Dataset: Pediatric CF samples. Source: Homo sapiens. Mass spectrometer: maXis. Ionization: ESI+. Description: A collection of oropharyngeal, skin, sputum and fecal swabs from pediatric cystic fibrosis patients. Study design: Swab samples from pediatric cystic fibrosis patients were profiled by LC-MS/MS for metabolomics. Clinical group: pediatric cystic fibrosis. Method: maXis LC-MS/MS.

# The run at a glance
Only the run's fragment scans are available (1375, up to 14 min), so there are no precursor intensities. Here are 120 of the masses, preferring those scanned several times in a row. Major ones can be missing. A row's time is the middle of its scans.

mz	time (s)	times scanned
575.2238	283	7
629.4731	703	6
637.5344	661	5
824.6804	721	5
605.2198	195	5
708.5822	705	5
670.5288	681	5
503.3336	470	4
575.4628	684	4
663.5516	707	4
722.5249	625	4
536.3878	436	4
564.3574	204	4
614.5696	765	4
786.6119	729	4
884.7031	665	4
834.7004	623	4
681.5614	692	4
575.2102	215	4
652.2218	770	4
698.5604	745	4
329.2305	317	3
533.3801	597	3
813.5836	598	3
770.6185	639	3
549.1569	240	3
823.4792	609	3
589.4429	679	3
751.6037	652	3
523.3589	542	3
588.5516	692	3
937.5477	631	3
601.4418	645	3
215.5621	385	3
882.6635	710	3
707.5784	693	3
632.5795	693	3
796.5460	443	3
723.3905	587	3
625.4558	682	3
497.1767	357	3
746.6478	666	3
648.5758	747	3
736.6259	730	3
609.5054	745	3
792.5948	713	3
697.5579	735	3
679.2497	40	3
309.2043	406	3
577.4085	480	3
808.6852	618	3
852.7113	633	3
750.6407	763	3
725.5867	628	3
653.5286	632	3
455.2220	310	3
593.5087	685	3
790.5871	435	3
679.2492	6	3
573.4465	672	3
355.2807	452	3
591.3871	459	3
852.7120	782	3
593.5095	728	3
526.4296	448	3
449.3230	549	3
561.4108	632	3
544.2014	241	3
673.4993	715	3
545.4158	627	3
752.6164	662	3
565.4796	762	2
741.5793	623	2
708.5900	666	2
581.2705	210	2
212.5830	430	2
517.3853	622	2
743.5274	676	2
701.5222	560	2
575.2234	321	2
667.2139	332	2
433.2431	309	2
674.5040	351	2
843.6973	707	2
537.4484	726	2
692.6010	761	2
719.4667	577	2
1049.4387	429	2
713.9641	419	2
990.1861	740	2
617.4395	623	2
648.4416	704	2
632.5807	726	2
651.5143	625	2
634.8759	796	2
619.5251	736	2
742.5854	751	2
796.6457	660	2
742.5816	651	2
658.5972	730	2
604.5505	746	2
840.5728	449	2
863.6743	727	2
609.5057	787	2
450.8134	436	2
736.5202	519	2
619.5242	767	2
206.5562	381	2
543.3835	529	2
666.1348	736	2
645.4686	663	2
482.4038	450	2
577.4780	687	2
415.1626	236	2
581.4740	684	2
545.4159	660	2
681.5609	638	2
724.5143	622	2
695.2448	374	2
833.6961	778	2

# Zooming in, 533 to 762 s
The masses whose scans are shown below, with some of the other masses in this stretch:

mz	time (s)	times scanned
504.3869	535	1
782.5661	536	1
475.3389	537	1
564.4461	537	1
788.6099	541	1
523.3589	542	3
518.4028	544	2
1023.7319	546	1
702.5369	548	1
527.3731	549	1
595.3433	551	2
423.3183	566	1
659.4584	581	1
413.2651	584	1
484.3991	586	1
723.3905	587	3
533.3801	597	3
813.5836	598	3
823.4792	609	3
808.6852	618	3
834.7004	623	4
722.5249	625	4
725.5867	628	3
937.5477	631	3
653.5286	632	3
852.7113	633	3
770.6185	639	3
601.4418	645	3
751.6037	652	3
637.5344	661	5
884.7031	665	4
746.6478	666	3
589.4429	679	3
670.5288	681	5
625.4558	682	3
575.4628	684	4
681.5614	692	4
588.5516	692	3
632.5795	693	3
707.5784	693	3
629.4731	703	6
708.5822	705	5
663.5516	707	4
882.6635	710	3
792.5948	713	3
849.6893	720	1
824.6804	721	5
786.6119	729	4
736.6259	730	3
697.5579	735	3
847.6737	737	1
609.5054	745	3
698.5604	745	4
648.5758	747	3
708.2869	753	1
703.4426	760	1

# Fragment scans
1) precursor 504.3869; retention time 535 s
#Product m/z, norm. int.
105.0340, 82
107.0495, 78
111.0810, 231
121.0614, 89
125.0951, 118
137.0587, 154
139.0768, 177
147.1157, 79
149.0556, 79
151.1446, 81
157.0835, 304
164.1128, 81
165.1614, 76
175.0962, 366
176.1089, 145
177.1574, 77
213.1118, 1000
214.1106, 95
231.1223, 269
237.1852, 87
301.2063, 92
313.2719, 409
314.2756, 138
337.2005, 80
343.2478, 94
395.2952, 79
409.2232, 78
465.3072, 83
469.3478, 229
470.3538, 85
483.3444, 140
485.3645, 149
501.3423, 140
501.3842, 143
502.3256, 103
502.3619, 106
Tentative composition C27H54NO7+. Estimated probability 0.78.
Peak formulas, by exact mass:
  105.0340 C7H5O+
  107.0495 C7H7O+
  111.0810 C7H11O+
  125.0951 C8H13O+
  137.0587 C8H9O2+
  147.1157 C11H15+
  175.0962 C8H15O4+
  213.1118 C11H17O4+
  231.1223 C11H19O5+
  237.1852 C15H25O2+
  313.2719 C19H37O3+
  343.2478 C19H35O5+

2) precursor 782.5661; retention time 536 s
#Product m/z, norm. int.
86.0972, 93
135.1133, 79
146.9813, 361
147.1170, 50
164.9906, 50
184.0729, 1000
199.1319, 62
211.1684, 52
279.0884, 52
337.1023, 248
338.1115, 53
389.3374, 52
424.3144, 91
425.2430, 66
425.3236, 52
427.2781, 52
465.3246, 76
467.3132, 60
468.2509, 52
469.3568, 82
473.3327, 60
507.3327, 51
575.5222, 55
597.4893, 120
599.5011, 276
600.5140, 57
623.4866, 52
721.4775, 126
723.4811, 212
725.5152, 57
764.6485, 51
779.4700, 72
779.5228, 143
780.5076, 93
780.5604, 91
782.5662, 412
Likely the lipid PC 36:4 (C44H80NO8P, [M+H]+). Estimated probability 0.74.
Peak formulas, by exact mass:
  147.1170 C11H15+
  184.0729 C5H15NO4P+
  199.1319 C11H19O3+
  211.1684 C13H23O2+
  337.1023 C13H22O8P+
  425.2430 C23H38O5P+
  425.3236 C25H45O5+
  467.3132 C23H48O7P+
  468.2509 C24H39NO6P+
  599.5011 C39H67O4+
  600.5140 C42H66NO+
  782.5662 C44H81NO8P+ precursor

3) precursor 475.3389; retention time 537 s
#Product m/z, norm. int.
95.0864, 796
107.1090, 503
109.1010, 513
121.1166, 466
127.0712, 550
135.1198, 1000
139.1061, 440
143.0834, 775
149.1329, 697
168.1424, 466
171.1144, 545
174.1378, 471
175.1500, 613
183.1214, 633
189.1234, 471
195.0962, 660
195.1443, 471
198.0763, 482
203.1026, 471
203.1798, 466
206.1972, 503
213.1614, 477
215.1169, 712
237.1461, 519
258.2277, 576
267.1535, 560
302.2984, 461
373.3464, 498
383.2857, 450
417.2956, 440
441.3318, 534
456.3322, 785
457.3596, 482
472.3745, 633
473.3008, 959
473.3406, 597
Tentative composition C29H47O5+. This scan alone may not settle the call. Much of the strong signal is not assigned to this ion.

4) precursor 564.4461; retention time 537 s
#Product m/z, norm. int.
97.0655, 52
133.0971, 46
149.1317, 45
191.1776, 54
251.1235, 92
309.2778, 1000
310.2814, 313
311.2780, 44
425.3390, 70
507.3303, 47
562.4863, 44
Tentative composition C30H62NO8+. Estimated probability 0.63.
Structure candidates for C30H58O8 [M+NH4]+, most likely first:
  CCCCCCCCC=CCCCCCCCC(=O)OCCOCCOCCOCCOCCOCCO 0.13
  not listed 0.87
Peak formulas, by exact mass:
  97.0655 C6H9O+
  149.1317 C11H17+
  309.2778 C20H37O2+

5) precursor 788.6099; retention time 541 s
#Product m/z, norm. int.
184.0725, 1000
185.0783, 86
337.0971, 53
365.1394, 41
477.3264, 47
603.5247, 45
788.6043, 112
Tentatively the lipid PC 36:1 (C44H86NO8P, [M+H]+). This scan alone may not settle the call. Estimated probability 0.66.
Peak formulas, by exact mass:
  184.0725 C5H15NO4P+

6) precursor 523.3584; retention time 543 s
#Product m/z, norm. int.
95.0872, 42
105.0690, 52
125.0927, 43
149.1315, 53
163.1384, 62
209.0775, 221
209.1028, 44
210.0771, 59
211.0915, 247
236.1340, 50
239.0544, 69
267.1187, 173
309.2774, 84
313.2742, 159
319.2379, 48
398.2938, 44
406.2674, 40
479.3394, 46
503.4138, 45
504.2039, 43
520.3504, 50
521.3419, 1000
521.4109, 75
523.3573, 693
Small ions: 149.1315 C11H17+, 105.0690 C8H9+.

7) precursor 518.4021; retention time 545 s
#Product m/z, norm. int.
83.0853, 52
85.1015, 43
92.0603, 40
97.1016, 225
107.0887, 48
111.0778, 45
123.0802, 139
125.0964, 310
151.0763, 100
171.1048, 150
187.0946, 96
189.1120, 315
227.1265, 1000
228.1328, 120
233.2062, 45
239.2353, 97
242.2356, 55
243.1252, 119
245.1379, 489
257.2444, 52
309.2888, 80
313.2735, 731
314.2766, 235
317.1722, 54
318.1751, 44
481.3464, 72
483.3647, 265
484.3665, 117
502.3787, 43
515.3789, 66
Tentative composition C28H56NO7+.
Peak formulas, by exact mass:
  83.0853 C6H11+
  85.1015 C6H13+
  97.1016 C7H13+
  123.0802 C8H11O+
  125.0964 C8H13O+
  189.1120 C9H17O4+
  227.1265 C12H19O4+
  239.2353 C16H31O+
  245.1379 C12H21O5+
  313.2735 C19H37O3+
  483.3647 C28H51O6+ (H2O + NH3 lost)

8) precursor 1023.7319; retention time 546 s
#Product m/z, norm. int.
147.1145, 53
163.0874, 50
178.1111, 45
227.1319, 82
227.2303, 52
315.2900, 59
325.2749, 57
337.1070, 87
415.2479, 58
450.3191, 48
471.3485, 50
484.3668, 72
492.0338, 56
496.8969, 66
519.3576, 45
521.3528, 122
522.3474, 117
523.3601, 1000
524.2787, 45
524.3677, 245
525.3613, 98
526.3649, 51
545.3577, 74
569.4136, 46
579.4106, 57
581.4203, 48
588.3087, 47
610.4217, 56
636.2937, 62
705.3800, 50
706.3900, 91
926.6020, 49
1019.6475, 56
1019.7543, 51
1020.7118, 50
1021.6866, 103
Tentative composition C56H104NaO14+. This scan alone may not settle the call. Much of the strong signal is not assigned to this ion.

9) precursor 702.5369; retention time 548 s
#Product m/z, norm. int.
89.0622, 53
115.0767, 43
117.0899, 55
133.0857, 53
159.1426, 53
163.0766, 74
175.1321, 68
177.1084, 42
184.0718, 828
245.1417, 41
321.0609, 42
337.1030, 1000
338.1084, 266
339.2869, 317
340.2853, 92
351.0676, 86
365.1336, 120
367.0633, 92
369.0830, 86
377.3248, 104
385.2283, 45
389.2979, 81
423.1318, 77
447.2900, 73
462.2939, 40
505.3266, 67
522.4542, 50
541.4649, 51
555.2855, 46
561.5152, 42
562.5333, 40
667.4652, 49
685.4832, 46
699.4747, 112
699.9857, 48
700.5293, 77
Tentative composition C39H77NO7P+. This scan alone may not settle the call.

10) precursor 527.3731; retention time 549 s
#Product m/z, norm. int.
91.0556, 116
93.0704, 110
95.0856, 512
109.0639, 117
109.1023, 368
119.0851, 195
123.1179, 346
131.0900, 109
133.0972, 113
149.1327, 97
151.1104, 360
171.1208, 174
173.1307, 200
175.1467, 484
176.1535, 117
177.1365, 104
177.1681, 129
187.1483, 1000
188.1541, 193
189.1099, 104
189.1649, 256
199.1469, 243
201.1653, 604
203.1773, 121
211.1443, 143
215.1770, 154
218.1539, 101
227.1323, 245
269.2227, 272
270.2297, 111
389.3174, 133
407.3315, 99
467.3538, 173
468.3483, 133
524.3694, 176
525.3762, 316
Tentative composition C33H51O5+.

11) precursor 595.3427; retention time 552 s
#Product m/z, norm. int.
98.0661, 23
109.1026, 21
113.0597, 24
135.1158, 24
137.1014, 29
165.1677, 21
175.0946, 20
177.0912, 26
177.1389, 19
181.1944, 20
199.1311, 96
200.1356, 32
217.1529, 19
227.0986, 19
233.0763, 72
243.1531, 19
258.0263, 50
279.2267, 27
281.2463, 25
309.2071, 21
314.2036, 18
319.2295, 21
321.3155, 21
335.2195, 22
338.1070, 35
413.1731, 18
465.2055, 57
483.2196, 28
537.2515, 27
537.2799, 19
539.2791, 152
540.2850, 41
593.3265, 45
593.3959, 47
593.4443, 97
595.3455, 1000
Precursor loses C4H8 to 539.2791. Small ions: 135.1158 C10H15+, 113.0597 C6H9O2+.

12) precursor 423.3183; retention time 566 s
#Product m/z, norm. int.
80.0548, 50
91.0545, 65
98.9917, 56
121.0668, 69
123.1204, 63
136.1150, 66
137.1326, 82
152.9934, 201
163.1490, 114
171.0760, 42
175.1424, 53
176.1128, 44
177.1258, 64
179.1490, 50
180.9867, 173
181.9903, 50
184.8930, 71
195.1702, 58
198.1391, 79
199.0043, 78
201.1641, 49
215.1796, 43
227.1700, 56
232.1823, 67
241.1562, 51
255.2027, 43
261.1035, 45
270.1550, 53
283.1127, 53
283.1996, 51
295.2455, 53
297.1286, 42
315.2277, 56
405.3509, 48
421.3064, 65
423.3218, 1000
Small ions: 171.0760 C7H11N2O3+, 137.1326 C10H17+, 91.0545 C7H7+.

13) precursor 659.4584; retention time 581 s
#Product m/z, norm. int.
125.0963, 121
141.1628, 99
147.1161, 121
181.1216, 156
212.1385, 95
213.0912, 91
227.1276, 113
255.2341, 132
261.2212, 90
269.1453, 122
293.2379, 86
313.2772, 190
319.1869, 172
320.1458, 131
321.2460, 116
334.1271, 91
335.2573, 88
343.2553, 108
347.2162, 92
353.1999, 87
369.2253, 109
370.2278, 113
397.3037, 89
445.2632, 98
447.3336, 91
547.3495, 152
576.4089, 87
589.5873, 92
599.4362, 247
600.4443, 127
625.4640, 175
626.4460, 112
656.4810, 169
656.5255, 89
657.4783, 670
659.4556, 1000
Precursor loses C2H4O2 to 599.4362. Small ions: 147.1161 C11H15+, 141.1628 C10H21+, 125.0963 C8H13O+.

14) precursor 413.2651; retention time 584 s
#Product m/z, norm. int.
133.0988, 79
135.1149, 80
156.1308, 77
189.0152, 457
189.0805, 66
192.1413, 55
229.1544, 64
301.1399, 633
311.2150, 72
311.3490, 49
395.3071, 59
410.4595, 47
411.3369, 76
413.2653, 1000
[M+Na]+ of C24H38O4; a weak lead is Dioctyl Phthalate, CCCCCCCCOC(=O)c1ccccc1C(=O)OCCCCCCCC or something close to it. Estimated probability 0.61.
Structure candidates for C24H38O4 [M+Na]+, most likely first:
  Dioctyl Phthalate, CCCCCCCCOC(=O)c1ccccc1C(=O)OCCCCCCCC 0.44
  Diisooctyl phthalate, CC(C)CCCCCOC(=O)c1ccccc1C(=O)OCCCCCC(C)C 0.13
  not listed 0.43
Peak formulas, by exact mass:
  189.0152 C8H6NaO4+
  229.1544 C14H22NaO+
  301.1399 C16H22NaO4+
  413.2653 C24H38NaO4+ precursor

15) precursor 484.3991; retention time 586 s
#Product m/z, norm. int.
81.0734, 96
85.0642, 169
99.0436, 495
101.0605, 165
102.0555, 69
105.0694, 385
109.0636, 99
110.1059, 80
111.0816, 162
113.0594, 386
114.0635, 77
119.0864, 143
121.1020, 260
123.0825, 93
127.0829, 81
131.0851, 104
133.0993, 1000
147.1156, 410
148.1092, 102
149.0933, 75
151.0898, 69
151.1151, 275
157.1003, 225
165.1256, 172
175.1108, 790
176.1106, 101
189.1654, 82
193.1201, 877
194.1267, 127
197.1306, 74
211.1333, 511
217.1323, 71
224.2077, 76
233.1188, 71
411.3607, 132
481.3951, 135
Tentative composition C28H54NO5+. This scan alone may not settle the call. Estimated probability 0.75.
Peak formulas, by exact mass:
  85.0642 C5H9O+
  99.0436 C5H7O2+
  105.0694 C8H9+
  109.0636 C7H9O+
  113.0594 C6H9O2+
  131.0851 C10H11+
  147.1156 C11H15+
  157.1003 C12H13+
  175.1108 C12H15O+
  211.1333 C12H19O3+

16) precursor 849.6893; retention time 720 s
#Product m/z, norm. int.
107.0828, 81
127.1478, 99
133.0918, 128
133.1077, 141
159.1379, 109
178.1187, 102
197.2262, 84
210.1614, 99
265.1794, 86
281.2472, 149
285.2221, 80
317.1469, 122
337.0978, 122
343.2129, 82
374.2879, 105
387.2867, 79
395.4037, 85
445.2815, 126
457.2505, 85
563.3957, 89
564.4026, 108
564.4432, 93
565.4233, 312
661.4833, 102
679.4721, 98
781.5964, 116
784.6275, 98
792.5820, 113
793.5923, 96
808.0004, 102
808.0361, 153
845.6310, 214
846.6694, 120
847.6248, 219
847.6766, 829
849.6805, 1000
Small ions: 159.1379 C9H19O2+, 127.1478 C9H19+.

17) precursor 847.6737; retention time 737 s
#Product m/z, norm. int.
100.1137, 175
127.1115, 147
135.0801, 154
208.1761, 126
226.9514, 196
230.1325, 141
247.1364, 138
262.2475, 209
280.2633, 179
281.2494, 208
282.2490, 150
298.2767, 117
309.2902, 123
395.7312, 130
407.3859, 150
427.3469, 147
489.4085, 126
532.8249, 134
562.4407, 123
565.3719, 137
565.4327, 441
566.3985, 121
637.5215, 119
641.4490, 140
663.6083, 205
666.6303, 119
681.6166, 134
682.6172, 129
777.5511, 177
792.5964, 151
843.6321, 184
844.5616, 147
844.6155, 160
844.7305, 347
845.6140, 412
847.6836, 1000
Small ions: 135.0801 C9H11O+, 127.1115 C8H15O+.

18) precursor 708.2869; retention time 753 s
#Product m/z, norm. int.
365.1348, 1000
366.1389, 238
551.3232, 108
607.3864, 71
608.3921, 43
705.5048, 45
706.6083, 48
Tentative composition C40H44NaO10+. The selected precursor is its M+1 isotope peak. Estimated probability 0.52.

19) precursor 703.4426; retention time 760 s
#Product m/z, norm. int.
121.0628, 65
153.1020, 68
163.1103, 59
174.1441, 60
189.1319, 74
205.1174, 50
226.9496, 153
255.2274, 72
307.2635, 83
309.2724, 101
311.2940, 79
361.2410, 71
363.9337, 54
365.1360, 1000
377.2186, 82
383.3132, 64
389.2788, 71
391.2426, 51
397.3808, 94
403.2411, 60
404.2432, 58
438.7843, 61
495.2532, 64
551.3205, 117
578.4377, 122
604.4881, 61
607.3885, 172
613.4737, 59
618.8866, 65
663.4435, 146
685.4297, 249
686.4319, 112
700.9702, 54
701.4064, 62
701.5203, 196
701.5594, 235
Precursor loses H2O to 685.4297. Small ions: 153.1020 C8H13N2O+.

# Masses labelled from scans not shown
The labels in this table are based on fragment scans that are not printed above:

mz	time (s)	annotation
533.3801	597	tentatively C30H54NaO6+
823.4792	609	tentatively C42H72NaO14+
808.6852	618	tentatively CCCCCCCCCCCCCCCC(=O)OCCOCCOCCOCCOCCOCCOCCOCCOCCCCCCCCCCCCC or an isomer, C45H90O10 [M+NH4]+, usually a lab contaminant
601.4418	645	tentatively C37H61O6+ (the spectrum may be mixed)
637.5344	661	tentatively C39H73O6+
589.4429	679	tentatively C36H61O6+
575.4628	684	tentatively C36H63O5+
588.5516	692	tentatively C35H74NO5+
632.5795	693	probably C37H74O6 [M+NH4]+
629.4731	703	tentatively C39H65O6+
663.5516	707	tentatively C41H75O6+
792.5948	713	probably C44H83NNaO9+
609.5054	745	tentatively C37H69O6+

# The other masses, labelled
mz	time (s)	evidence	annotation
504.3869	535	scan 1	tentatively C27H54NO7+
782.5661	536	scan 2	likely PC 36:4, C44H80NO8P [M+H]+
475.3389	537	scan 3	tentatively C29H47O5+ (the spectrum may be mixed)
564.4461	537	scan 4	tentatively C30H62NO8+
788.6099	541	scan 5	tentatively PC 36:1, C44H86NO8P [M+H]+
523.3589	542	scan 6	unknown
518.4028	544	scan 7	tentatively C28H56NO7+
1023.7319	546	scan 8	tentatively C56H104NaO14+ (the spectrum may be mixed)
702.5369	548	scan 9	tentatively C39H77NO7P+
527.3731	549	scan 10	tentatively C33H51O5+
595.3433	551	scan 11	unknown
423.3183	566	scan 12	unknown
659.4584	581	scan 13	unknown
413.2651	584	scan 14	tentatively Dioctyl Phthalate or an isomer, C24H38O4 [M+Na]+, usually a lab contaminant
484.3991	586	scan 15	tentatively C28H54NO5+
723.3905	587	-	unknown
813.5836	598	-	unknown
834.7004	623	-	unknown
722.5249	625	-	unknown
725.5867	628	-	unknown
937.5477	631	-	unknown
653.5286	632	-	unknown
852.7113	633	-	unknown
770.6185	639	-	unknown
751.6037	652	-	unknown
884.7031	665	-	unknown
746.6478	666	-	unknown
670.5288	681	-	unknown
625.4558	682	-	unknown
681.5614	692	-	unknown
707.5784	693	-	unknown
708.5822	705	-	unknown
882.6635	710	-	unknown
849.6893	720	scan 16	unknown
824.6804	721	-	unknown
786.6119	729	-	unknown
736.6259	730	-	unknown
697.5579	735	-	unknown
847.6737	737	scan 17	unknown
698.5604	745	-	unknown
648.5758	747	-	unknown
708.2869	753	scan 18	perhaps an isotope peak of C40H44NaO10+
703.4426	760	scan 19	unknown